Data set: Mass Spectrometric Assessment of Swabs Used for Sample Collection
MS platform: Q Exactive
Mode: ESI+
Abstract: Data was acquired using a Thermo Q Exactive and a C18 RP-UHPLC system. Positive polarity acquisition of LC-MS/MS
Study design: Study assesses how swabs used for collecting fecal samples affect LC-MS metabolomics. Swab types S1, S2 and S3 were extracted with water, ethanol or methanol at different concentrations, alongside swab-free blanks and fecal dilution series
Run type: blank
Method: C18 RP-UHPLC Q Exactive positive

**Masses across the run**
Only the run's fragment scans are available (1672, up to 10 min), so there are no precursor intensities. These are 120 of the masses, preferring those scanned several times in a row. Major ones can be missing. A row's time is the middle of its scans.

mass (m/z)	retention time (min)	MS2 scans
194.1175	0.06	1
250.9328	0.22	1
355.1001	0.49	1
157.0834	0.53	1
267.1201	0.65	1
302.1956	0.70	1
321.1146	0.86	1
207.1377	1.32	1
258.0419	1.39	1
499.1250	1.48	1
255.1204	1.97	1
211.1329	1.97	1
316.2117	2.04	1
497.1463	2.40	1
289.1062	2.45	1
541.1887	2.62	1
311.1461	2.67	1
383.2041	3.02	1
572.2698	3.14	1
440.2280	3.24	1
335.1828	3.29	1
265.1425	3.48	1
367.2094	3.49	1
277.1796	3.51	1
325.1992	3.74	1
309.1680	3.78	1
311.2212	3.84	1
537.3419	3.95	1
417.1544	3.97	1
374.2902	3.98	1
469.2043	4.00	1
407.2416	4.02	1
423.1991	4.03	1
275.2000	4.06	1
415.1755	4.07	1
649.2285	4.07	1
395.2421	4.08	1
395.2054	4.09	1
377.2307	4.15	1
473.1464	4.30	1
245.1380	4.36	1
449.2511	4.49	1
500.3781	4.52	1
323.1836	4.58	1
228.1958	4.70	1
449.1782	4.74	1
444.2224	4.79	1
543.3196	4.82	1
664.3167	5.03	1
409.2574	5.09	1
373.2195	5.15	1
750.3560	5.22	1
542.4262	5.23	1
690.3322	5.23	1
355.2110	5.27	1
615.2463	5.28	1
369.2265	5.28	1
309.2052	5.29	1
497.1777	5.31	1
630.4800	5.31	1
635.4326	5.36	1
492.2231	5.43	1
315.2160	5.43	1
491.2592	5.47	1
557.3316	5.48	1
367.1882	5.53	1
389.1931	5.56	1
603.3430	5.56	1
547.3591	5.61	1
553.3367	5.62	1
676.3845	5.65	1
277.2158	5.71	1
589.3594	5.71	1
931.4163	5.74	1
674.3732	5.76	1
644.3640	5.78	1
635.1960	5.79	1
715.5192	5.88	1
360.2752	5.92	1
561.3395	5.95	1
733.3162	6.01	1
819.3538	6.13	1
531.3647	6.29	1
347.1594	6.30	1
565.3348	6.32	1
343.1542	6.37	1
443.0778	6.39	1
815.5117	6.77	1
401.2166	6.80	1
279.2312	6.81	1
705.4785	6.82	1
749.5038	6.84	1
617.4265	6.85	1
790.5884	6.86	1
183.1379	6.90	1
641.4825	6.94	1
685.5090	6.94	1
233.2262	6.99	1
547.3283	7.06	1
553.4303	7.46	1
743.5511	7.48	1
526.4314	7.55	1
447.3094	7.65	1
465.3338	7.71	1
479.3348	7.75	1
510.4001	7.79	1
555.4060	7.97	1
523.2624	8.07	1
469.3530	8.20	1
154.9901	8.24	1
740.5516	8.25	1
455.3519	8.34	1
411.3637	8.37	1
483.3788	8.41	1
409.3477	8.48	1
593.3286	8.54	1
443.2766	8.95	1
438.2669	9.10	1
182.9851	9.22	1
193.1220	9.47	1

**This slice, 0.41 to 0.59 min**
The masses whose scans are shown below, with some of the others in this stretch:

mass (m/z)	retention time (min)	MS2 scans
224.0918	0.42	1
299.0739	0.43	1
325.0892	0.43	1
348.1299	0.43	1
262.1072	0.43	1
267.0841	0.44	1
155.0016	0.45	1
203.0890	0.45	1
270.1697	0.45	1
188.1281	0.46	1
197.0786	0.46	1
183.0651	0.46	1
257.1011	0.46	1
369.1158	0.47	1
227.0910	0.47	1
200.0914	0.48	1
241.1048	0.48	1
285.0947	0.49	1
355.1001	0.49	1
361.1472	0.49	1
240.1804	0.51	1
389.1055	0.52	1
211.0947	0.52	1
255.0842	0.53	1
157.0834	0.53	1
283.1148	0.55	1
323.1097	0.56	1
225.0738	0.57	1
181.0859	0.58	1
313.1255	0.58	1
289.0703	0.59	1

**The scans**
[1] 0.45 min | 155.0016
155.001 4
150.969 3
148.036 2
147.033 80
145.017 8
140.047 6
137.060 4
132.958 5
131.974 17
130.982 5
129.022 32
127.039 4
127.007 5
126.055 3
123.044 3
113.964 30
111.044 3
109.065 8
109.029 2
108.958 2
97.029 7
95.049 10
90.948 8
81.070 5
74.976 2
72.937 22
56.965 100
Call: Reads as calcium adduct ion (CaC5H7O3+).

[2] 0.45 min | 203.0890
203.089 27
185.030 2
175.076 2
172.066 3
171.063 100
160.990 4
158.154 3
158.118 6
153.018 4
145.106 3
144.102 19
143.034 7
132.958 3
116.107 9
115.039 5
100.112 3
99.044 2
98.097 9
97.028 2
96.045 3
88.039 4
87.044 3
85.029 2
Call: Likely formula C7H16O5 ([M+Na]+, ion C7H16NaO5+).
Peaks: m/z 203.089 C7H16NaO5+ precursor | m/z 171.063 C6H12NaO4+ (CH4O lost) | m/z 115.039 C5H7O3+
Structure candidates for C7H16O5 [M+Na]+, most likely first: 7% COC(CC(O)C(O)CO)OC (in silico) | 4% COC(OC)C(O)C(O)C(C)O (in silico) | 89% other

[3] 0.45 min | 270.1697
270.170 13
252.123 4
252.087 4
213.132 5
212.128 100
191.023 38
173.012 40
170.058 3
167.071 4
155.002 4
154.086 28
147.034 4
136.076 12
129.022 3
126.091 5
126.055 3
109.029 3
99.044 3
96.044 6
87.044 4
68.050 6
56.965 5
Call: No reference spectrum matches. No formula scored well. By mass alone: 154.086 C8H12NO2+, 136.076 C8H10NO+, 126.091 C7H12NO+, 96.044 C5H6NO+, 68.050 C4H6N+.

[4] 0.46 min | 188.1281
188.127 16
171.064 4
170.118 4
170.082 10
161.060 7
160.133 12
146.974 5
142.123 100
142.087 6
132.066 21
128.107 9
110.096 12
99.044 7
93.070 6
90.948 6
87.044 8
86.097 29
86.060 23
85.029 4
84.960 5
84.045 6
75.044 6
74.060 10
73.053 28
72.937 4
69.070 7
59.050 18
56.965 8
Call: Ion formula C9H18NO3+; adduct and structure open. Class: Carboxylic acids and derivatives.
Peaks: m/z 188.127 C9H18NO3+ precursor | m/z 170.118 C9H16NO2+ (H2O lost) | m/z 160.133 C8H18NO2+ (CO lost) | m/z 142.123 C8H16NO+ (CH2O2 lost) | m/z 142.087 C7H12NO2+ (C2H6O lost) | m/z 132.066 C5H10NO3+ (C4H8 lost) | m/z 128.107 C7H14NO+ (C2H4O2 lost) | m/z 110.096 C7H12N+ (C2H6O3 lost) | m/z 99.044 C5H7O2+ (C4H11NO lost) | m/z 93.070 C7H9+ | m/z 87.044 C4H7O2+ (C5H11NO lost) | m/z 86.097 C5H12N+ (C4H6O3 lost) | m/z 86.060 C4H8NO+ (C5H10O2 lost) | m/z 85.029 C4H5O2+ (C5H13NO lost) | m/z 84.045 C4H6NO+ (C5H12O2 lost) | m/z 75.044 C3H7O2+ (C6H11NO lost) | m/z 74.060 C3H8NO+ (C6H10O2 lost) | m/z 69.070 C5H9+ (C4H9NO3 lost) | m/z 59.050 C3H7O+ (C6H11NO2 lost)
Structure candidates for C9H19NO4 [M+H-H2O]+, most likely first: 15% CC(C)CC(NC(C)C(O)O)C(=O)O | 3% CCC(C)C(NC(C)C(O)O)C(=O)O | 82% other

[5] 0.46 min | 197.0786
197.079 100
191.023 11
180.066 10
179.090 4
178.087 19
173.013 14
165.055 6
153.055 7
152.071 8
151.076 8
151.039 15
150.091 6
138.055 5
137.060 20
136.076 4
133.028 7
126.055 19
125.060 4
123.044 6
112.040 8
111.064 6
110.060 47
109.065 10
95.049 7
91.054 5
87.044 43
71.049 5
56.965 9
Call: Best ion formula, uncertain: C8H14NaO4+. Another ion of the same compound would help confirm this.

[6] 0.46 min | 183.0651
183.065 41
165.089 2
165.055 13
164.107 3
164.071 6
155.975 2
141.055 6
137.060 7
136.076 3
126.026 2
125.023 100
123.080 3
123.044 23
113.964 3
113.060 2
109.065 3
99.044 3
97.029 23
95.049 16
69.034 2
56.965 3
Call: Likely formula C9H10O4 ([M+H]+, ion C9H11O4+).
Peaks: m/z 183.065 C9H11O4+ precursor | m/z 165.055 C9H9O3+ (H2O lost) | m/z 141.055 C7H9O3+ (C2H2O lost) | m/z 137.060 C8H9O2+ (CH2O2 lost) | m/z 125.023 C6H5O3+ (C3H6O lost) | m/z 123.044 C7H7O2+ (C2H4O2 lost) | m/z 97.029 C5H5O2+ (C4H6O2 lost) | m/z 95.049 C6H7O+ (C3H4O3 lost)

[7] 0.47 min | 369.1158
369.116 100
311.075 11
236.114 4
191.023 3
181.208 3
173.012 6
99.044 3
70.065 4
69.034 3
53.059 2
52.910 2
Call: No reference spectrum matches. No formula scored well. By mass alone: 99.044 C5H7O2+, 70.065 C4H8N+, 69.034 C4H5O+. Often a marker: 70.065 (proline immonium); isomers are possible.

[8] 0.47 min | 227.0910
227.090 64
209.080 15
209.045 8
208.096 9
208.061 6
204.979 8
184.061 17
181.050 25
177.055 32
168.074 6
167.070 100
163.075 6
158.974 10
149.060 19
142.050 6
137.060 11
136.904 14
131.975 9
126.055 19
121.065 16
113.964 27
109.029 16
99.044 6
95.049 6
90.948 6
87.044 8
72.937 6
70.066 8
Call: Likely formula C11H14O5 ([M+H]+, ion C11H15O5+).
Peaks: m/z 227.090 C11H15O5+ precursor | m/z 209.080 C11H13O4+ (H2O lost) | m/z 181.050 C9H9O4+ (C2H6O lost) | m/z 177.055 C10H9O3+ | m/z 167.070 C9H11O3+ (C2H4O2 lost) | m/z 163.075 C10H11O2+ (CH2O2 + H2O lost) | m/z 149.060 C9H9O2+ (C2H6O3 lost) | m/z 137.060 C8H9O2+ (C3H6O3 lost) | m/z 121.065 C8H9O+ (C3H6O4 lost) | m/z 109.029 C6H5O2+ (C5H10O3 lost) | m/z 99.044 C5H7O2+ (C6H8O3 lost) | m/z 95.049 C6H7O+ (C5H8O4 lost) | m/z 87.044 C4H7O2+ (C7H8O3 lost)

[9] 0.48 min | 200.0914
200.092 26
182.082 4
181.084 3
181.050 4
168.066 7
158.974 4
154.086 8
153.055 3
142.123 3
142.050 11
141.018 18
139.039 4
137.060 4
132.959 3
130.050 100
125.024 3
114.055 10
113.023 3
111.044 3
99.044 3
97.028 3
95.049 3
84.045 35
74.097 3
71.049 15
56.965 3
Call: Appears at about the same time as scan 6, and the two masses fit one molecule, C9H10O4, as [M+H]+ there and [M+NH4]+ here. The ion is then C9H14NO4+.
Peaks: m/z 200.092 C9H14NO4+ precursor | m/z 168.066 C8H10NO3+ (CH4O lost) | m/z 154.086 C8H12NO2+ (CH2O2 lost) | m/z 142.050 C6H8NO3+ (C3H6O lost) | m/z 141.018 C6H5O4+ (C3H9N lost) | m/z 130.050 C5H8NO3+ (C4H6O lost) | m/z 114.055 C5H8NO2+ (C4H6O2 lost) | m/z 84.045 C4H6NO+ (C5H8O3 lost) | m/z 71.049 C4H7O+ (C5H7NO3 lost)
Structure candidates for C9H13NO4 [M+H]+, most likely first: 45% 5-oxo-1-(3-oxobutyl)pyrrolidine-2-carboxylic acid, CC(=O)CCN1C(=O)CCC1C(=O)O | 6% 1-butanoyl-5-oxopyrrolidine-2-carboxylic acid, CCCC(=O)N1C(=O)CCC1C(=O)O | 5% 1-(2-methylpropanoyl)-5-oxopyrrolidine-2-carboxylic acid, CC(C)C(=O)N1C(=O)CCC1C(=O)O | 4% 3-methyl-4-(3-oxobutyl)morpholine-2,5-dione, CC(=O)CCN1C(=O)COC(=O)C1C | 3% O=C1CCC(C(=O)OCC=CCO)N1 (in silico) | 37% other

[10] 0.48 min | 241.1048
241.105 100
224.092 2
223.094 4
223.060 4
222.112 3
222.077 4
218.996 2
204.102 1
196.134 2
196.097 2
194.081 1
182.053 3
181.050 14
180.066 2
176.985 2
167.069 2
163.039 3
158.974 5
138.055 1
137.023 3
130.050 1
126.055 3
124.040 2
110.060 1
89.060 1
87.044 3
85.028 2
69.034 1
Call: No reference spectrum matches. No formula scored well. Losses from the precursor: H2O to 223.094. By mass alone: 110.060 C6H8NO+, 89.060 C4H9O2+, 87.044 C4H7O2+, 85.028 C4H5O2+, 69.034 C4H5O+.

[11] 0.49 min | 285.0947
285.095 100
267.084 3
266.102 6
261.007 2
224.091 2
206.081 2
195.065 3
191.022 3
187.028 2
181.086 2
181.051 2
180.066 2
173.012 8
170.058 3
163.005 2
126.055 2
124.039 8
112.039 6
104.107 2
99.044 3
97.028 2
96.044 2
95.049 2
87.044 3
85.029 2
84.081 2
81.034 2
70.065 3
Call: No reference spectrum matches. No formula scored well. Losses from the precursor: H2O to 267.084. By mass alone: 126.055 C6H8NO2+, 124.039 C6H6NO2+, 112.039 C5H6NO2+, 104.107 C5H14NO+, 99.044 C5H7O2+, 96.044 C5H6NO+, 95.049 C6H7O+, 87.044 C4H7O2+, 85.029 C4H5O2+, 84.081 C5H10N+, 81.034 C5H5O+, 70.065 C4H8N+. Often a marker: 104.107 (choline), 84.081 (lysine or pipecolate immonium), 70.065 (proline immonium); isomers are possible.

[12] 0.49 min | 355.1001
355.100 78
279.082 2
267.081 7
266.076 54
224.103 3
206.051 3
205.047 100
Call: Likely formula C14H20O9 ([M+Na]+, ion C14H20NaO9+). Class: Organooxygen compounds. A better scan would help confirm this.
Peaks: m/z 355.100 C14H20NaO9+ precursor | m/z 266.076 C11H15NaO6+• | m/z 205.047 C9H10NaO4+ (C5H10O5 lost)
Structure candidates for C14H20O9 [M+Na]+, most likely first: 9% Koaburaside, COc1cc(OC2OC(CO)C(O)C(O)C2O)cc(OC)c1O | 5% Leonuriside A, COc1cc(O)cc(OC)c1OC1OC(CO)C(O)C(O)C1O | 86% other

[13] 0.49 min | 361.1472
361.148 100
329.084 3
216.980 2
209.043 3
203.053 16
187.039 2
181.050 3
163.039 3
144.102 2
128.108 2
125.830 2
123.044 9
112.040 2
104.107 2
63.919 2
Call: Best ion formula, uncertain: C14H26NaO9+. A better scan would help confirm this.
Peaks: m/z 361.148 C14H26NaO9+ precursor | m/z 203.053 C6H12NaO6+ (C8H14O3 lost) | m/z 187.039 C11H7O3+ | m/z 181.050 C9H9O4+ | m/z 163.039 C9H7O3+ | m/z 123.044 C7H7O2+
Structure candidates for C14H26O9 [M+Na]+, most likely first: 13% CCCC(O)(C(=O)OC)C(C)OC1OC(CO)C(O)C(O)C1O | 3% CC1OC(C)(C)C(O)C(O)C1OC1OC(CO)C(O)C(O)C1O | 84% other

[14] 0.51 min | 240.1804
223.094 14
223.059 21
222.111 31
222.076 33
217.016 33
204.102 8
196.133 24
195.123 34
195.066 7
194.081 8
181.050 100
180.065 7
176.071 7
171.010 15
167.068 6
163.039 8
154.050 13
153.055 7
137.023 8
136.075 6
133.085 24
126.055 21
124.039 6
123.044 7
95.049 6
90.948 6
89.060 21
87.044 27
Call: Ion formula C10H26NO5+; adduct and structure open. A better scan would help confirm this.

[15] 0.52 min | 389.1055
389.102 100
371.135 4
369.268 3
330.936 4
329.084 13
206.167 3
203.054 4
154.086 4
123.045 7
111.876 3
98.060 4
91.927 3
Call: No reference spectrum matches. No formula scored well. Losses from the precursor: C2H4O2 to 329.084. By mass alone: 123.045 C7H7O2+, 98.060 C5H8NO+.

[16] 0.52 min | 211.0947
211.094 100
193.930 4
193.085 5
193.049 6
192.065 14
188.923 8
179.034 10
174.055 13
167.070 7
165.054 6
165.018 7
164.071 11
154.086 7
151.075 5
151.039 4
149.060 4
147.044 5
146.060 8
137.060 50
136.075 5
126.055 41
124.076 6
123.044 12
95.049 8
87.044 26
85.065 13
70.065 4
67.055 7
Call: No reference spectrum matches. No formula scored well. Losses from the precursor: H2O to 193.085, C2H6O to 165.054. By mass alone: 154.086 C8H12NO2+, 123.044 C7H7O2+, 95.049 C6H7O+, 87.044 C4H7O2+, 85.065 C5H9O+, 70.065 C4H8N+, 67.055 C5H7+.

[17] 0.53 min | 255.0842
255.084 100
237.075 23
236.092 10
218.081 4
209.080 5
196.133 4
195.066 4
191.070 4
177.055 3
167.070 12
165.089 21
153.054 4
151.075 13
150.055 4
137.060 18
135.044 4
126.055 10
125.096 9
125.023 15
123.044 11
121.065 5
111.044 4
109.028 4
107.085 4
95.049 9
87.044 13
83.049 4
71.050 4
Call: Best ion formula, uncertain: C10H16NaO6+. A better scan would help confirm this.
Peaks: m/z 255.084 C10H16NaO6+ precursor | m/z 195.066 C10H11O4+ | m/z 177.055 C10H9O3+ | m/z 167.070 C9H11O3+ | m/z 165.089 C8H14NaO2+ (C2H2O4 lost) | m/z 153.054 C8H9O3+ | m/z 151.075 C9H11O2+ | m/z 137.060 C8H9O2+ | m/z 135.044 C8H7O2+ | m/z 125.096 C8H13O+ (C2H3NaO5 lost) | m/z 125.023 C6H5O3+ | m/z 123.044 C7H7O2+ | m/z 121.065 C8H9O+ | m/z 111.044 C6H7O2+ (C4H9NaO4 lost) | m/z 109.028 C6H5O2+ | m/z 107.085 C8H11+ (C2H5NaO6 lost) | m/z 95.049 C6H7O+ (C4H9NaO5 lost) | m/z 87.044 C4H7O2+ (C6H9NaO4 lost) | m/z 83.049 C5H7O+ (C5H9NaO5 lost) | m/z 71.050 C4H7O+ (C6H9NaO5 lost)

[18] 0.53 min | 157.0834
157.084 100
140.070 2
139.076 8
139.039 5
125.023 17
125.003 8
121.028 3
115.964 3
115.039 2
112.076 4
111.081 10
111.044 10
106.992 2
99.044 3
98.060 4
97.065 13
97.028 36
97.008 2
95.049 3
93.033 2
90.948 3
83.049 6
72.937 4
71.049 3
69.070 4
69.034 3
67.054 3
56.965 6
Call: Best ion formula, uncertain: C6H14NaO3+. A better scan would help confirm this.

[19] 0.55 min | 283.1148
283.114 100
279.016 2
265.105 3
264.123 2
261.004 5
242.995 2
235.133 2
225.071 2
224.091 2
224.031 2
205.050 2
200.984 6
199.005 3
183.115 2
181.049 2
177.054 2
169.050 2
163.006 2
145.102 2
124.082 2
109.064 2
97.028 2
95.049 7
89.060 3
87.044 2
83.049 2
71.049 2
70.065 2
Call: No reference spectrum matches. No formula scored well. Losses from the precursor: H2O to 265.105. By mass alone: 145.102 C11H13+, 95.049 C6H7O+, 89.060 C4H9O2+, 87.044 C4H7O2+, 83.049 C5H7O+, 71.049 C4H7O+, 70.065 C4H8N+. Often a marker: 89.060 (polyethylene glycol unit), 70.065 (proline immonium); isomers are possible.

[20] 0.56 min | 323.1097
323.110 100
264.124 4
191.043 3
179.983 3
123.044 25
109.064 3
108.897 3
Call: Likely siloxane background ion. A better scan would help confirm this.

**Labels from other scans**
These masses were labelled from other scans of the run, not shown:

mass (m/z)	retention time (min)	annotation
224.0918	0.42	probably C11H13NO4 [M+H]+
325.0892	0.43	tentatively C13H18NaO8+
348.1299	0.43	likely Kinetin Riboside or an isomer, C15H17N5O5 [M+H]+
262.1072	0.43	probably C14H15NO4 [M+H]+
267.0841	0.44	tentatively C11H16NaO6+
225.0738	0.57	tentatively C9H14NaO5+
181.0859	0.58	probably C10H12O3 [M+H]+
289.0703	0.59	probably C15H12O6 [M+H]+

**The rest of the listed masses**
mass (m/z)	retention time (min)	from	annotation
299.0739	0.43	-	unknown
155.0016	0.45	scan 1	probably a calcium adduct ion
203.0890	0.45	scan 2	probably C7H16O5 [M+Na]+
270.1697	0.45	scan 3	unknown
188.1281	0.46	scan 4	C9H18NO3+
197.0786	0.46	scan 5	tentatively C8H14NaO4+
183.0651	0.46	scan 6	probably C9H10O4 [M+H]+
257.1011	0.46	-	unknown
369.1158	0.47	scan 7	unknown
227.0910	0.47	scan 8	probably C11H14O5 [M+H]+
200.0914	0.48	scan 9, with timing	probably [M+NH4]+ of the molecule that gives 183.0651 (C9H10O4)
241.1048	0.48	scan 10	unknown
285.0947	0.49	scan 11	unknown
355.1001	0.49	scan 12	probably C14H20O9 [M+Na]+
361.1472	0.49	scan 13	tentatively C14H26NaO9+
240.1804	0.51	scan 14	probably C10H26NO5+
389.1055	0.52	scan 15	unknown
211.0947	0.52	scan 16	unknown
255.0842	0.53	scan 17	tentatively C10H16NaO6+
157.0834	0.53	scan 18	tentatively C6H14NaO3+
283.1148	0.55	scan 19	unknown
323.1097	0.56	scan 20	probably a siloxane background ion
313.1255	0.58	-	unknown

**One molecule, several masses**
- At 0.46 min, 2 masses probably come from one molecule, C9H10O4: 183.0651 [M+H]+ and 200.0914 [M+NH4]+.